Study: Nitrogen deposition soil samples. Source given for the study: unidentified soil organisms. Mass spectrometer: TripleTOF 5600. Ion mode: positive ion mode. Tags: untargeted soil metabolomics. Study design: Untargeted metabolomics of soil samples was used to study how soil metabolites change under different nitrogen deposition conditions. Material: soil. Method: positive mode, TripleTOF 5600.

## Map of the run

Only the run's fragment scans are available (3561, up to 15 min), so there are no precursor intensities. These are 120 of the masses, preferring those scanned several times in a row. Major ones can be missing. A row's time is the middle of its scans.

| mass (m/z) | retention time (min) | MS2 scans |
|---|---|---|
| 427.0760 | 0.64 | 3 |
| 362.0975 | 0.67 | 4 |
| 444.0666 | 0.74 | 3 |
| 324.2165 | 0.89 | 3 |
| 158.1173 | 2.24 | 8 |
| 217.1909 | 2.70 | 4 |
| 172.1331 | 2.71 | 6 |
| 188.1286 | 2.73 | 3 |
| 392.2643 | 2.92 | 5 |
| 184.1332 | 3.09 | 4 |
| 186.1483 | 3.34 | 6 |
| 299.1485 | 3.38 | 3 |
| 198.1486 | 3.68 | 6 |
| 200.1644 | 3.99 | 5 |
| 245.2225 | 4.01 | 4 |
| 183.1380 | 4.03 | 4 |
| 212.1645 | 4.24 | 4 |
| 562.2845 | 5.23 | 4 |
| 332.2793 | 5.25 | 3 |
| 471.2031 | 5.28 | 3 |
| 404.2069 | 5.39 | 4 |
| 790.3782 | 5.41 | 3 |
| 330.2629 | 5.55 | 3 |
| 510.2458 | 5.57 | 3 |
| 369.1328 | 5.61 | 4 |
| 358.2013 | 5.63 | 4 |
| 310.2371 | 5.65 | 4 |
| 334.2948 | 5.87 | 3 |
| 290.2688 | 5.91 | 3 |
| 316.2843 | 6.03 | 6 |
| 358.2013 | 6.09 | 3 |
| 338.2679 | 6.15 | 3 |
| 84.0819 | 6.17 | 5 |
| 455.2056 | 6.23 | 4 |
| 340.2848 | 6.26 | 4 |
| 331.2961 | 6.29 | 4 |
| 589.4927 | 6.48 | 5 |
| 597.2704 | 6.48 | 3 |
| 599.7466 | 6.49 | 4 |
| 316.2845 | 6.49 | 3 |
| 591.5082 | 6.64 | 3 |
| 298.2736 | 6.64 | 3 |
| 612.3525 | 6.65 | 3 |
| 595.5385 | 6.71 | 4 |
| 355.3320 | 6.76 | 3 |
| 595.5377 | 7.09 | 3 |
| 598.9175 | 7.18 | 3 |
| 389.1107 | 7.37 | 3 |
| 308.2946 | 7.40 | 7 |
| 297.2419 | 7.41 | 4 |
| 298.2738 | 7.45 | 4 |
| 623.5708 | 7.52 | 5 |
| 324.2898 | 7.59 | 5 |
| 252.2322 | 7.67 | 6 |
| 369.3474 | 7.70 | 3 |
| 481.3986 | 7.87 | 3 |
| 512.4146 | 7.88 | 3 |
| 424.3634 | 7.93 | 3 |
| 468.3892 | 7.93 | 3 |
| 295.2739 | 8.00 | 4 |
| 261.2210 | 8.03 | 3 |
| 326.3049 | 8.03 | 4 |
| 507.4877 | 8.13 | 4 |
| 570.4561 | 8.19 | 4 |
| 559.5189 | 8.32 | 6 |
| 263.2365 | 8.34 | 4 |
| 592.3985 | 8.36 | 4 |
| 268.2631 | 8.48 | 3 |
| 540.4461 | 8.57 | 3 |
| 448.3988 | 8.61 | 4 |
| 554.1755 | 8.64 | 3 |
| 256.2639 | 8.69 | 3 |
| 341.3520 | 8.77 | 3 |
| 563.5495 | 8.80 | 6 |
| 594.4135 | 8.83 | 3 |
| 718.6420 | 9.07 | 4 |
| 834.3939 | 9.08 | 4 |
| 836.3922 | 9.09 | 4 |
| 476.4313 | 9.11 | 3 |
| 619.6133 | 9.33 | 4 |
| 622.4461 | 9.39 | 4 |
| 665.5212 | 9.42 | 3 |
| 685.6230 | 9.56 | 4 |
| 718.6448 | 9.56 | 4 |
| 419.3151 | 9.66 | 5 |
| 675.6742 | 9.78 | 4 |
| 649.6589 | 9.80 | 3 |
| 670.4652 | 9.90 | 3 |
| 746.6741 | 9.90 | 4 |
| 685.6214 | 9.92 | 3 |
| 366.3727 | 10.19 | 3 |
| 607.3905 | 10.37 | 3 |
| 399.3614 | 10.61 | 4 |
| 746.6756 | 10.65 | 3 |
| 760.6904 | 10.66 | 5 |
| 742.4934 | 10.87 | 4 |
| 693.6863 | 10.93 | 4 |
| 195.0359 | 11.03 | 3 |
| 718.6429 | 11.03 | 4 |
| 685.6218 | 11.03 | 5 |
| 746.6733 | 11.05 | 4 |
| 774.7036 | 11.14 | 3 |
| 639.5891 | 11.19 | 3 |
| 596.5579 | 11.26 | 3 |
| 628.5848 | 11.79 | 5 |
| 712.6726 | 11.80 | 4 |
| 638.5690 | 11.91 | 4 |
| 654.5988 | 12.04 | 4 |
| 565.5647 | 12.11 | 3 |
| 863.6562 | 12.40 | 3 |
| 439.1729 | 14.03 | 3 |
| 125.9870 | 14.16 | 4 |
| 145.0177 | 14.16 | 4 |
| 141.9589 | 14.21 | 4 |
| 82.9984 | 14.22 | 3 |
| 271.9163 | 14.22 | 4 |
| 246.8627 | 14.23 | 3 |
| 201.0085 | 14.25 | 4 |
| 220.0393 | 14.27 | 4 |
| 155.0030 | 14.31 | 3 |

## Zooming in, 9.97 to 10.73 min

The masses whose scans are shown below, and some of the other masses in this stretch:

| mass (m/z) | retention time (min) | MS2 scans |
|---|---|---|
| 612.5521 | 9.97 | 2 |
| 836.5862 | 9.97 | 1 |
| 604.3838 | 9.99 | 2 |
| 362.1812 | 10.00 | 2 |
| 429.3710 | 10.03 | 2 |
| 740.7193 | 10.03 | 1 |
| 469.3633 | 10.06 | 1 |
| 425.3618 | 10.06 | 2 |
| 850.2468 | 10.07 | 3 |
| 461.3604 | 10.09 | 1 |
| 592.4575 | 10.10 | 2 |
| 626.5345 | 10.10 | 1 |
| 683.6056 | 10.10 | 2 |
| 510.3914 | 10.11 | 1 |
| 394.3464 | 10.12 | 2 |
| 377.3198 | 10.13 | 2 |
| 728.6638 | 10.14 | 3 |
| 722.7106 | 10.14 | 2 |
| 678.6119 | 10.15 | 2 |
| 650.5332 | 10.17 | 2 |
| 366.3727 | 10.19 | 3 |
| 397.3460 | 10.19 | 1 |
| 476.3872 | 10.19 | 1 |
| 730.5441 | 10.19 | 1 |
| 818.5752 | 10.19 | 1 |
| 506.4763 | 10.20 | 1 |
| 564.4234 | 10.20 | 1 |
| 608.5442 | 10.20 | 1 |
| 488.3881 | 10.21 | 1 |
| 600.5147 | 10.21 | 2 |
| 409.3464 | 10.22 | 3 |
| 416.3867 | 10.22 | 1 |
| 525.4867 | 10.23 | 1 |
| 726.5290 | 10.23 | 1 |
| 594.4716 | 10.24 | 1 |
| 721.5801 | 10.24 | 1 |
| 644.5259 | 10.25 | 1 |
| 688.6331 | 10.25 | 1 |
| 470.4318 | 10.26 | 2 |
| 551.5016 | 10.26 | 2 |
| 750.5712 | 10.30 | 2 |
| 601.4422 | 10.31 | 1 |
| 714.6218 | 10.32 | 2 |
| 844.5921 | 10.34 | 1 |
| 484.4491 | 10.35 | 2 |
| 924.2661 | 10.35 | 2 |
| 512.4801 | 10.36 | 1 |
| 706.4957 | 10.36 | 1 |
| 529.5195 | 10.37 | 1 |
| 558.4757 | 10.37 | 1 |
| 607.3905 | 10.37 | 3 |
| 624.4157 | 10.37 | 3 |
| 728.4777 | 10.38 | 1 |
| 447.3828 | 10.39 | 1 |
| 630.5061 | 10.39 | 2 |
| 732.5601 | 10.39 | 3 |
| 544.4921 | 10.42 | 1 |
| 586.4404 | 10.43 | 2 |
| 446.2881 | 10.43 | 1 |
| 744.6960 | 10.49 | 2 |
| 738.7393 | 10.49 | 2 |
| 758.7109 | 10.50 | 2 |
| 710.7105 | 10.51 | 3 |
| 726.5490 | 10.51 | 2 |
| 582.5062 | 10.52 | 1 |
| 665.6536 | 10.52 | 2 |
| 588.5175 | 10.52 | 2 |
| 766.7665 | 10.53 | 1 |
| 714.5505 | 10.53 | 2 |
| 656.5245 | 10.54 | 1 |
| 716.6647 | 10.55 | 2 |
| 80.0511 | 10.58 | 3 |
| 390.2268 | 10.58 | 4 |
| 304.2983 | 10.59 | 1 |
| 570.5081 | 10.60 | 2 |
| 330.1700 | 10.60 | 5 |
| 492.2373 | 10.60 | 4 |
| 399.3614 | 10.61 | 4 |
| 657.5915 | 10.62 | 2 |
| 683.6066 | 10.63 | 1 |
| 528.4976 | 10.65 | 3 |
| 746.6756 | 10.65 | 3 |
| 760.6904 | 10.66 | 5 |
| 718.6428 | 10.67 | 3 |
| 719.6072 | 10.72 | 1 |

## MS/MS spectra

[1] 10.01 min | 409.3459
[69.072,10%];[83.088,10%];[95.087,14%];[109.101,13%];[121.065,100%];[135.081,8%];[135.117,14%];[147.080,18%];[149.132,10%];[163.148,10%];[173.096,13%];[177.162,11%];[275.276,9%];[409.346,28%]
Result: Ion C29H45O+, likely [M+H]+ of C29H44O; structure open. Likely class: Steroids and steroid derivatives.
Candidates for C29H44O [M+H]+, with the chance of each:
  C=C(C)C(CC)CCC(C)C1CCC2C3CCC4=CC(=O)C=CC4(C)C3CCC12C (in silico) (14%)
  none of these (86%)
Annotated peaks:
  95.087 C7H11+
  109.101 C8H13+
  121.065 C8H9O+
  135.081 C9H11O+
  135.117 C10H15+
  147.080 C10H11O+
  149.132 C11H17+
  163.148 C12H19+
  173.096 C12H13O+
  177.162 C13H21+
  275.276 C20H35+
  409.346 precursor

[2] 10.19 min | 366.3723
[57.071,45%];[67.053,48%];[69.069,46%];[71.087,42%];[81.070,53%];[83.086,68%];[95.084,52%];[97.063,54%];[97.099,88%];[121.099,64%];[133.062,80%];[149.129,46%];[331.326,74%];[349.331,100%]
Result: By mass alone: 83.086 C6H11+, 81.070 C6H9+, 71.087 C5H11+, 69.069 C5H9+, 57.071 C4H9+. No formula scored well. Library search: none.

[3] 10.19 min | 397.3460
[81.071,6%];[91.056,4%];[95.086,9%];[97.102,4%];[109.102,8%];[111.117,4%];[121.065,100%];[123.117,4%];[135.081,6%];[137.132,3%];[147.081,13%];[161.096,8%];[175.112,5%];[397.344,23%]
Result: Ion C28H45O+, likely [M+H]+ of C28H44O; structure open.
Candidates for C28H44O [M+H]+, with the chance of each:
  CC(C)C(C)CCC(C)C1CCC2C3CCC4=CC(=O)C=CC4(C)C3CCC12C (in silico) (10%)
  CCC(CCC(C)C1CCC2C1CCC1C2CCC2=CC(=O)C=CC21C)C(C)C (6%)
  none of these (84%)
Annotated peaks:
  81.071 C6H9+
  95.086 C7H11+
  97.102 C7H13+
  109.102 C8H13+
  121.065 C8H9O+
  135.081 C9H11O+
  147.081 C10H11O+
  161.096 C11H13O+
  175.112 C12H15O+
  397.344 precursor

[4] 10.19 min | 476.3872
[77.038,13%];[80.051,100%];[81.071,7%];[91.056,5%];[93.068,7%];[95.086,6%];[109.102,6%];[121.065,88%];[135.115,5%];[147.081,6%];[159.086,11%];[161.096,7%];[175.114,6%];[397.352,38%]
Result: By mass alone: 109.102 C8H13+, 81.071 C6H9+, 80.051 C5H6N+. No formula scored well. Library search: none.

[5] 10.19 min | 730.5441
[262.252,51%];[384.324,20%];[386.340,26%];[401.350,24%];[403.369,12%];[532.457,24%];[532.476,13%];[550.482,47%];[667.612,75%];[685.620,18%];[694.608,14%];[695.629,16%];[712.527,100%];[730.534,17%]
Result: A weak lead: PC 32:2, C40H76NO8P, [M+H]+. A better scan would help confirm this.
Annotated peaks:
  262.252 C18H32N+
  384.324 C26H42NO+
  386.340 C26H44NO+
  550.482 C34H64NO4+
  712.527 C40H75NO7P+
  730.534 precursor

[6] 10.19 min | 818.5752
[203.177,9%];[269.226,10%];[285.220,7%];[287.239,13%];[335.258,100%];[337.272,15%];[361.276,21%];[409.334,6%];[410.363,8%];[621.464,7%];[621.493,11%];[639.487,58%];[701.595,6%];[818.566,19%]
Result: monogalactosyldiacylglycerol; MGDG 18:3_20:4; C47H76O10; [M+NH4]+.
Annotated peaks:
  269.226 C20H29+
  285.220 C20H29O+
  287.239 C20H31O+
  335.258 C21H35O3+
  337.272 C21H37O3+
  361.276 C23H37O3+
  410.363 C25H48NO3+
  639.487 C37H67O8+

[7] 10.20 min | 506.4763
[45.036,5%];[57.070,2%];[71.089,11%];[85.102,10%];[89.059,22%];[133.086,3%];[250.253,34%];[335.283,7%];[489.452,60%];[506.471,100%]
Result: Precursor loses NH3 to 489.452. By mass alone: 89.059 C4H9O2+, 85.102 C6H13+. Often a marker: 89.059 (polyethylene glycol unit); isomers are possible. No formula scored well. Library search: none.

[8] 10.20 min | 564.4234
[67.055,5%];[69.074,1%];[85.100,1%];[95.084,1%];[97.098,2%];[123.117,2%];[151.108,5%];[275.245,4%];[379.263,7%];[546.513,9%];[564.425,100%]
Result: By mass alone: 85.100 C6H13+, 67.055 C5H7+. No formula scored well. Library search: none.

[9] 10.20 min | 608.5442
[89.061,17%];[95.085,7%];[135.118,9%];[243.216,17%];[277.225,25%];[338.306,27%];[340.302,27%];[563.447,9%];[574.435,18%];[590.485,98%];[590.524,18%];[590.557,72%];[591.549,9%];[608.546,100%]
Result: By mass alone: 135.118 C10H15+, 89.061 C4H9O2+. Often a marker: 89.061 (polyethylene glycol unit); isomers are possible. No formula scored well. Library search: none.

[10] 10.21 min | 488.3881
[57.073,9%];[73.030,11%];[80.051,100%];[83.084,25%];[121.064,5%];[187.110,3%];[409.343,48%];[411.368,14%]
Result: Tentative composition C34H50NO+. A better scan would help confirm this. Much of the strong signal is not assigned to this ion.

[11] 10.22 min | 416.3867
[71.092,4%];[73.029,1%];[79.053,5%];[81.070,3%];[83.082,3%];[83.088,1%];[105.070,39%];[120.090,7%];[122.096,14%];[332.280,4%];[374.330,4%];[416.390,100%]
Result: Ion C28H50NO+, likely [M+H]+ of C28H49NO; structure open.
Candidates for C28H49NO [M+H]+, with the chance of each:
  CCCCCCCCCCCCCCCCCCCC(=O)NCCc1ccccc1 (in silico) (17%)
  none of these (83%)
Annotated peaks:
  79.053 C6H7+
  81.070 C6H9+
  105.070 C8H9+
  122.096 C8H12N+
  416.390 precursor

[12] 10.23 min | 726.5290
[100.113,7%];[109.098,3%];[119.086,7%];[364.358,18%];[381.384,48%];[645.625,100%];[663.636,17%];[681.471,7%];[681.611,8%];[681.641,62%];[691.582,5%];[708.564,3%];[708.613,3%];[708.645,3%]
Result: By mass alone: 119.086 C9H11+, 100.113 C6H14N+. No formula scored well. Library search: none.

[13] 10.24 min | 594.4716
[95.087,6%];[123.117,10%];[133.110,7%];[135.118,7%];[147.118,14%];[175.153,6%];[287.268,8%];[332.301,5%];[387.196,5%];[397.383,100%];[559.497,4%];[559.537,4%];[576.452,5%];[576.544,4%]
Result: Ion C35H64NO6+, likely [M+NH4]+ of C35H60O6; structure open. Likely class: Steroids and steroid derivatives.
Candidates for C35H60O6 [M+NH4]+, with the chance of each:
  Daucosterol, CCC(CCC(C)C1CCC2C3CC=C4CC(OC5OC(CO)C(O)C(O)C5O)CCC4(C)C3CCC12C)C(C)C (34%)
  none of these (66%)
Annotated peaks:
  95.087 C7H11+
  123.117 C9H15+
  135.118 C10H15+
  147.118 C11H15+
  397.383 C29H49+

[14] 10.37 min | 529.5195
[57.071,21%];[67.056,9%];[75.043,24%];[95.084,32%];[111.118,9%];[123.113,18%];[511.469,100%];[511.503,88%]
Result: By mass alone: 111.118 C8H15+, 75.043 C3H7O2+, 57.071 C4H9+. No formula scored well. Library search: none.

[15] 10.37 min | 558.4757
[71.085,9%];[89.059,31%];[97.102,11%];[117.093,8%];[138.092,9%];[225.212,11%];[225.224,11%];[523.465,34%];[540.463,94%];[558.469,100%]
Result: Precursor loses H2O to 540.463. By mass alone: 117.093 C6H13O2+, 97.102 C7H13+, 89.059 C4H9O2+, 71.085 C5H11+. Often a marker: 89.059 (polyethylene glycol unit); isomers are possible. No formula scored well. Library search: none.

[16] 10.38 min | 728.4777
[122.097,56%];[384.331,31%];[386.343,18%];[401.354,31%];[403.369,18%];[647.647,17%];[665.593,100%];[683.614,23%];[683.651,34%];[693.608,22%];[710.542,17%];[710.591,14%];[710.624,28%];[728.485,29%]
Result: By mass alone: 122.097 C8H12N+. No formula scored well. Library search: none.

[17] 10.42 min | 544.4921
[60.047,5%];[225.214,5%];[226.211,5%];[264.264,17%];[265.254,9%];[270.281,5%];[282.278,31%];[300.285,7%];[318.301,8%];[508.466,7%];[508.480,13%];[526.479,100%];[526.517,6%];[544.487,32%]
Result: Composition C32H66NO5+; not identified further. Another ion of the same compound would help confirm this.
Annotated peaks:
  265.254 C18H33O+
  270.281 C17H36NO+
  282.278 C18H36NO+
  318.301 C18H40NO3+
  526.479 C32H64NO4+

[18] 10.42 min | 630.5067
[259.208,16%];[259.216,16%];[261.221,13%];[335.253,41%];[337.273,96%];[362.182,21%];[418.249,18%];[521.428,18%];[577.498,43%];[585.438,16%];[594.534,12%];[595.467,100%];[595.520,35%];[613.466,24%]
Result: Ion C39H68NO5+, likely [M+NH4]+ of C39H64O5; structure open. Likely class: Glycerolipids.
Annotated peaks:
  259.208 C18H27O+
  261.221 C18H29O+
  337.273 C21H37O3+
  595.467 C39H63O4+

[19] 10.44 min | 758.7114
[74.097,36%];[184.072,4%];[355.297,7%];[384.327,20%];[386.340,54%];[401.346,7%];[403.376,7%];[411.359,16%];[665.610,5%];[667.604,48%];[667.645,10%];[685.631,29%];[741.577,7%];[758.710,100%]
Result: Precursor loses C3H9NO2 to 667.645. By mass alone: 74.097 C4H12N+. No formula scored well. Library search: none.

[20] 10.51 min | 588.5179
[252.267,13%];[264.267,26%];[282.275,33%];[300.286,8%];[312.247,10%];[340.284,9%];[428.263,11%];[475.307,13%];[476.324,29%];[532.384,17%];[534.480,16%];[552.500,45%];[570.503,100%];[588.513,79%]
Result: A weak lead: Cer 34:0;O5, C34H69NO6, [M+H]+. A better scan would help confirm this.
Annotated peaks:
  252.267 C17H34N+
  264.267 C18H34N+
  300.286 C18H38NO2+
  552.500 C34H66NO4+
  570.503 C34H68NO5+
  588.513 precursor

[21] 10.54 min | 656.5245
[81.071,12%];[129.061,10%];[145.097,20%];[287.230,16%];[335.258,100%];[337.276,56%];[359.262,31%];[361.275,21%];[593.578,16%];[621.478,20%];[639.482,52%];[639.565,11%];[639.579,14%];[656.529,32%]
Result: Composition C41H70NO5+; not identified further. Likely class: Glycerolipids.
Annotated peaks:
  81.071 C6H9+
  335.258 C21H35O3+
  337.276 C21H37O3+
  361.275 C23H37O3+
  656.529 precursor

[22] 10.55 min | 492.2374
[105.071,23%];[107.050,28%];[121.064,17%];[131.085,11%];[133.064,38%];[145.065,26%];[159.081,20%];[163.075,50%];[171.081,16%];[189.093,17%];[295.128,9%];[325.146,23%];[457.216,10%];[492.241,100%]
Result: Composition C29H34NO6+; not identified further.
Annotated peaks:
  105.071 C8H9+
  107.050 C7H7O+
  121.064 C8H9O+
  131.085 C10H11+
  133.064 C9H9O+
  145.065 C10H9O+
  159.081 C11H11O+
  163.075 C10H11O2+
  171.081 C12H11O+
  189.093 C12H13O2+
  492.241 precursor

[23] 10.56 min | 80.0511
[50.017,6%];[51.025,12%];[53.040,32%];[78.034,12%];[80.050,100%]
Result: Composition C5H6N+; not identified further.
Annotated peaks:
  51.025 C4H3+
  53.040 C4H5+
  80.050 precursor

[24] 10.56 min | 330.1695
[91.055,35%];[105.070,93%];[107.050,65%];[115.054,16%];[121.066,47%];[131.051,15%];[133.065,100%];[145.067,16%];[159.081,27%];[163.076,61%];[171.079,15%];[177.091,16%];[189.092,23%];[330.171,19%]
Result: [M+NH4]+ of C19H20O4. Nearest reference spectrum 2,2`-{Methylenebis[(4,1-phenylene)oxymethylene]}bis(oxirane), c1cc(OCC2CO2)ccc1Cc1ccc(OCC2CO2)cc1; the fit is partial, so an isomer is as likely.
Annotated peaks:
  91.055 C7H7+
  107.050 C7H7O+
  115.054 C9H7+
  121.066 C8H9O+
  133.065 C9H9O+
  159.081 C11H11O+
  163.076 C10H11O2+
  171.079 C12H11O+
  189.092 C12H13O2+
  330.171 precursor

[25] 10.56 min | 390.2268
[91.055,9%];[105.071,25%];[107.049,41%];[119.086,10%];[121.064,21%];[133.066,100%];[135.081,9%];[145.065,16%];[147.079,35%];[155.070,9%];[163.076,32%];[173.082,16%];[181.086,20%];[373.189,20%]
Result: Composition C22H32NO5+; not identified further.
Annotated peaks:
  91.055 C7H7+
  105.071 C8H9+
  107.049 C7H7O+
  119.086 C9H11+
  121.064 C8H9O+
  133.066 C9H9O+
  135.081 C9H11O+
  145.065 C10H9O+
  147.079 C10H11O+
  155.070 C8H11O3+
  163.076 C10H11O2+
  173.082 C8H13O4+
  181.086 C10H13O3+

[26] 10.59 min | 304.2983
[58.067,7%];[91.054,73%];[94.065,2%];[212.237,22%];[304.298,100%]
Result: Benzododecinium, CCCCCCCCCCCC[N+](C)(C)Cc1ccccc1 or a close isomer (C21H38N, [M]+). Likely class: Benzene and substituted derivatives.
Candidates for C21H38N [M]+, with the chance of each:
  Benzododecinium, CCCCCCCCCCCC[N+](C)(C)Cc1ccccc1 (48%)
  none of these (52%)
Annotated peaks:
  58.067 C3H8N+
  91.054 C7H7+
  212.237 C14H30N+
  304.298 precursor

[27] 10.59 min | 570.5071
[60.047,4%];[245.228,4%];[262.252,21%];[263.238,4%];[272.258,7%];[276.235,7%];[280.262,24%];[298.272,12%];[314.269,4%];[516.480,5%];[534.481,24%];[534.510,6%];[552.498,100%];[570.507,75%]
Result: Elutes with scan 20, and the two masses fit one molecule, C34H69NO6, as [M+H]+ there and [M+H-H2O]+ here. So this ion is probably C34H68NO5+.
Annotated peaks:
  262.252 C18H32N+
  263.238 C18H31O+
  272.258 C16H34NO2+
  276.235 C18H30NO+
  280.262 C18H34NO+
  298.272 C18H36NO2+
  516.480 C34H62NO2+
  552.498 C34H66NO4+
  570.507 precursor

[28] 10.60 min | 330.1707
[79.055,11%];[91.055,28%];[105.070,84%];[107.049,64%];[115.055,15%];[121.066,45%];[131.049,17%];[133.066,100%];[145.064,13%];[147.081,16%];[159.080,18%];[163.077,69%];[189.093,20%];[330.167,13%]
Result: [M+NH4]+ of C19H20O4. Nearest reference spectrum 2,2`-{Methylenebis[(4,1-phenylene)oxymethylene]}bis(oxirane), c1cc(OCC2CO2)ccc1Cc1ccc(OCC2CO2)cc1; the fit is partial, so an isomer is as likely.
Annotated peaks:
  79.055 C6H7+
  91.055 C7H7+
  107.049 C7H7O+
  115.055 C9H7+
  121.066 C8H9O+
  133.066 C9H9O+
  145.064 C10H9O+
  147.081 C10H11O+
  159.080 C11H11O+
  163.077 C10H11O2+
  330.167 precursor

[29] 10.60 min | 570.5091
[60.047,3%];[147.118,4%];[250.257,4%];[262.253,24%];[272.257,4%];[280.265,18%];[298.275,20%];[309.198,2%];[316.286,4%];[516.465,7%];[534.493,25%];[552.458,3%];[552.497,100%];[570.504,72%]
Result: Elutes with scan 20, and the two masses fit one molecule, C34H69NO6, as [M+H]+ there and [M+H-H2O]+ here. So this ion is probably C34H68NO5+.
Annotated peaks:
  147.118 C11H15+
  262.253 C18H32N+
  272.257 C16H34NO2+
  280.265 C18H34NO+
  298.275 C18H36NO2+
  516.465 C30H62NO5+
  534.493 C34H64NO3+
  552.497 C34H66NO4+
  570.504 precursor

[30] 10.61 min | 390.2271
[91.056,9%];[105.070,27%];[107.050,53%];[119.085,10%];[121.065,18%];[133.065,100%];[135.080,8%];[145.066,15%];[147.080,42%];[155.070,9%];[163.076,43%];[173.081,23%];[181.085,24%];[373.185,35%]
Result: Composition C22H32NO5+; not identified further.
Annotated peaks:
  91.056 C7H7+
  105.070 C8H9+
  107.050 C7H7O+
  119.085 C9H11+
  121.065 C8H9O+
  133.065 C9H9O+
  135.080 C9H11O+
  145.066 C10H9O+
  147.080 C10H11O+
  155.070 C8H11O3+
  163.076 C10H11O2+
  173.081 C8H13O4+
  181.085 C10H13O3+

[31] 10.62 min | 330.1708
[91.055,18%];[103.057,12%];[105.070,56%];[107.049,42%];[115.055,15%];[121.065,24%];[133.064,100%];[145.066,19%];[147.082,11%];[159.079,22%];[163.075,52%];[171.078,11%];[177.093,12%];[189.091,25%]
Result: C19H20O4, [M+NH4]+: 2,2`-{Methylenebis[(4,1-phenylene)oxymethylene]}bis(oxirane) or an isomer (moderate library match). c1cc(OCC2CO2)ccc1Cc1ccc(OCC2CO2)cc1.
Annotated peaks:
  91.055 C7H7+
  107.049 C7H7O+
  115.055 C9H7+
  121.065 C8H9O+
  133.064 C9H9O+
  145.066 C10H9O+
  159.079 C11H11O+
  163.075 C10H11O2+
  189.091 C12H13O2+

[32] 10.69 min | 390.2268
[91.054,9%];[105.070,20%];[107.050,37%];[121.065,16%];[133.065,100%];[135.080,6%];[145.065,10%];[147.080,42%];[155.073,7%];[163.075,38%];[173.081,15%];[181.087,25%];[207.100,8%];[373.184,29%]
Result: Composition C22H32NO5+; not identified further.
Annotated peaks:
  91.054 C7H7+
  105.070 C8H9+
  107.050 C7H7O+
  121.065 C8H9O+
  133.065 C9H9O+
  135.080 C9H11O+
  145.065 C10H9O+
  147.080 C10H11O+
  163.075 C10H11O2+
  173.081 C8H13O4+
  181.087 C10H13O3+
  207.100 C12H15O3+

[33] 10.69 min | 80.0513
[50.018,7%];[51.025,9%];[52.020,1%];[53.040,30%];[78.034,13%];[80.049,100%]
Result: Composition C5H6N+; not identified further. Likely class: Pyridines and derivatives.
Annotated peaks:
  53.040 C4H5+
  80.049 precursor

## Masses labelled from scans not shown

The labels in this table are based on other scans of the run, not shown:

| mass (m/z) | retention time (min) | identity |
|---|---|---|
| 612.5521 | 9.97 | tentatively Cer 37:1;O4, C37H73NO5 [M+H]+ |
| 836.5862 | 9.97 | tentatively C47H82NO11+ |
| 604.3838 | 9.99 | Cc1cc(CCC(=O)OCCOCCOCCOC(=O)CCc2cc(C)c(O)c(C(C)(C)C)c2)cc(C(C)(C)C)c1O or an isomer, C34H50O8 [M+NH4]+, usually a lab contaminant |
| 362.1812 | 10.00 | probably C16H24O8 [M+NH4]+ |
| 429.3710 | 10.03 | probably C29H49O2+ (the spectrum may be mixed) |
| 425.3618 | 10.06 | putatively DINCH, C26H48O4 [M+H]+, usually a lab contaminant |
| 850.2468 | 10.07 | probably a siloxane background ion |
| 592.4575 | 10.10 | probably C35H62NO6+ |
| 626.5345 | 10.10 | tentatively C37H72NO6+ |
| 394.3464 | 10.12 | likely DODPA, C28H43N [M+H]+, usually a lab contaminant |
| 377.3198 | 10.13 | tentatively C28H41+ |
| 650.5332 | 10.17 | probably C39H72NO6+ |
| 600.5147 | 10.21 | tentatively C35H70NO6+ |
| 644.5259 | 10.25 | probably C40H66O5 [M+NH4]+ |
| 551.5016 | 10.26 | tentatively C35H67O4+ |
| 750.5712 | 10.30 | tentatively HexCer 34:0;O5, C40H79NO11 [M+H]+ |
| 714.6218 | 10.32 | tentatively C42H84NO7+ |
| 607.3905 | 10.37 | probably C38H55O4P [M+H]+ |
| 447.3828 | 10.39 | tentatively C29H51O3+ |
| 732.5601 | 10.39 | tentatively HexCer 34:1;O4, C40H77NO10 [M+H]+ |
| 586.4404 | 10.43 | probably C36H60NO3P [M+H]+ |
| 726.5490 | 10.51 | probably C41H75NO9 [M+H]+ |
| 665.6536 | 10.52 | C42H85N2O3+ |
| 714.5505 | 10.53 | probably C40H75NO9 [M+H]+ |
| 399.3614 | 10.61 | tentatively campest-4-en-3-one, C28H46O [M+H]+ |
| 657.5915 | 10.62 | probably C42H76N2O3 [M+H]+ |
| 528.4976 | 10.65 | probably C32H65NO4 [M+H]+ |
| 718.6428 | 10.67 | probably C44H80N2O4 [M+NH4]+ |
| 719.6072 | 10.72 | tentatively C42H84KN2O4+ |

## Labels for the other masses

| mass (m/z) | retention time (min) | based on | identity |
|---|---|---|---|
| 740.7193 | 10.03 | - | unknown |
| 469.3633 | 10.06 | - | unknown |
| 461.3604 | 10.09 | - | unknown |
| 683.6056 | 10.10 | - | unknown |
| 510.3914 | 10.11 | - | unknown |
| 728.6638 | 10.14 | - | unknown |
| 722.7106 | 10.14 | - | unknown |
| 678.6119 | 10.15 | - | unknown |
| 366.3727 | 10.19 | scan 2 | unknown |
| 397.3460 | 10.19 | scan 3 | probably C28H44O [M+H]+ |
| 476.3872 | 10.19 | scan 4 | unknown |
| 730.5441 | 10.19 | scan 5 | tentatively PC 32:2, C40H76NO8P [M+H]+ |
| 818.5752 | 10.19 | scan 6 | MGDG 18:3_20:4, C47H76O10 [M+NH4]+ |
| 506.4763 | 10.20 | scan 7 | unknown |
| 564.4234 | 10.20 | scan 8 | unknown |
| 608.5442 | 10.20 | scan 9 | unknown |
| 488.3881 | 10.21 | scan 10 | tentatively C34H50NO+ (the spectrum may be mixed) |
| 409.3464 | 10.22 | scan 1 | probably C29H44O [M+H]+ |
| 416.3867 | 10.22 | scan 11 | probably C28H49NO [M+H]+ |
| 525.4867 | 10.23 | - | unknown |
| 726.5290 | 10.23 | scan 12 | unknown |
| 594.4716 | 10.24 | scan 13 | probably C35H60O6 [M+NH4]+ |
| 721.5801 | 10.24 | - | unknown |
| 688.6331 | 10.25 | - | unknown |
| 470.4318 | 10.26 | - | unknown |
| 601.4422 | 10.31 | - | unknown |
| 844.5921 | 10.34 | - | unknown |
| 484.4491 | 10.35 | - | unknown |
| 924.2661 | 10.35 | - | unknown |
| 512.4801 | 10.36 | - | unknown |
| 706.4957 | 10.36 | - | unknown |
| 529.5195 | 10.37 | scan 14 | unknown |
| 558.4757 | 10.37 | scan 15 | unknown |
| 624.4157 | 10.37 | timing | probably [M+NH4]+ of the molecule that gives 607.3905 (C38H55O4P) |
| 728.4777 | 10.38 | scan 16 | unknown |
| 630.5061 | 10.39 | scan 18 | probably C39H64O5 [M+NH4]+ |
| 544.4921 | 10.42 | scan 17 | probably C32H66NO5+ |
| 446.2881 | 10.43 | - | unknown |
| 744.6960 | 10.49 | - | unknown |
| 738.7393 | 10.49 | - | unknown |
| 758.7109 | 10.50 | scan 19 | unknown |
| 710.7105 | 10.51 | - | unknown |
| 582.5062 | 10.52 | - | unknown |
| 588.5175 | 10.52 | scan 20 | tentatively Cer 34:0;O5, C34H69NO6 [M+H]+ |
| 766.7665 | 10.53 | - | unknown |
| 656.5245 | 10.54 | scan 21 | C41H70NO5+ |
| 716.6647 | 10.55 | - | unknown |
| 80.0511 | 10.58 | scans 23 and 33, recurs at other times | C5H6N+ (perhaps background, or a peak's tail) |
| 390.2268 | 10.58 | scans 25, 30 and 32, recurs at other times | C22H32NO5+ (perhaps background, or a peak's tail) |
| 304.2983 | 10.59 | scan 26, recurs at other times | Benzododecinium or an isomer, C21H38N [M]+, usually a lab contaminant (perhaps background, or a peak's tail) |
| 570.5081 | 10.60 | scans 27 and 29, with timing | probably [M+H-H2O]+ of the molecule that gives 588.5175 (tentatively Cer 34:0;O5) |
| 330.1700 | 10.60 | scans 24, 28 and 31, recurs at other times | tentatively 2,2`-{Methylenebis[(4,1-phenylene)oxymethylene]}bis(oxirane) or an isomer, C19H20O4 [M+NH4]+, usually a lab contaminant (perhaps background, or a peak's tail) |
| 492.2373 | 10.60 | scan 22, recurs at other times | C29H34NO6+ (perhaps background, or a peak's tail) |
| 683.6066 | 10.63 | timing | probably [M+H-H2O]+ of the molecule that gives 718.6428 (C44H80N2O4) |
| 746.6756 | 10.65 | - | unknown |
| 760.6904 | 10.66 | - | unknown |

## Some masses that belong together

- At 10.37 min, 2 masses probably come from one molecule, C38H55O4P: 607.3905 [M+H]+ and 624.4157 [M+NH4]+.
- At 10.52 min, 2 masses probably come from one molecule, tentatively Cer 34:0;O5 (C34H69NO6): 588.5175 [M+H]+ and 570.5081 [M+H-H2O]+.
- At 10.67 min, 2 masses probably come from one molecule, C44H80N2O4: 718.6428 [M+NH4]+ and 683.6066 [M+H-H2O]+.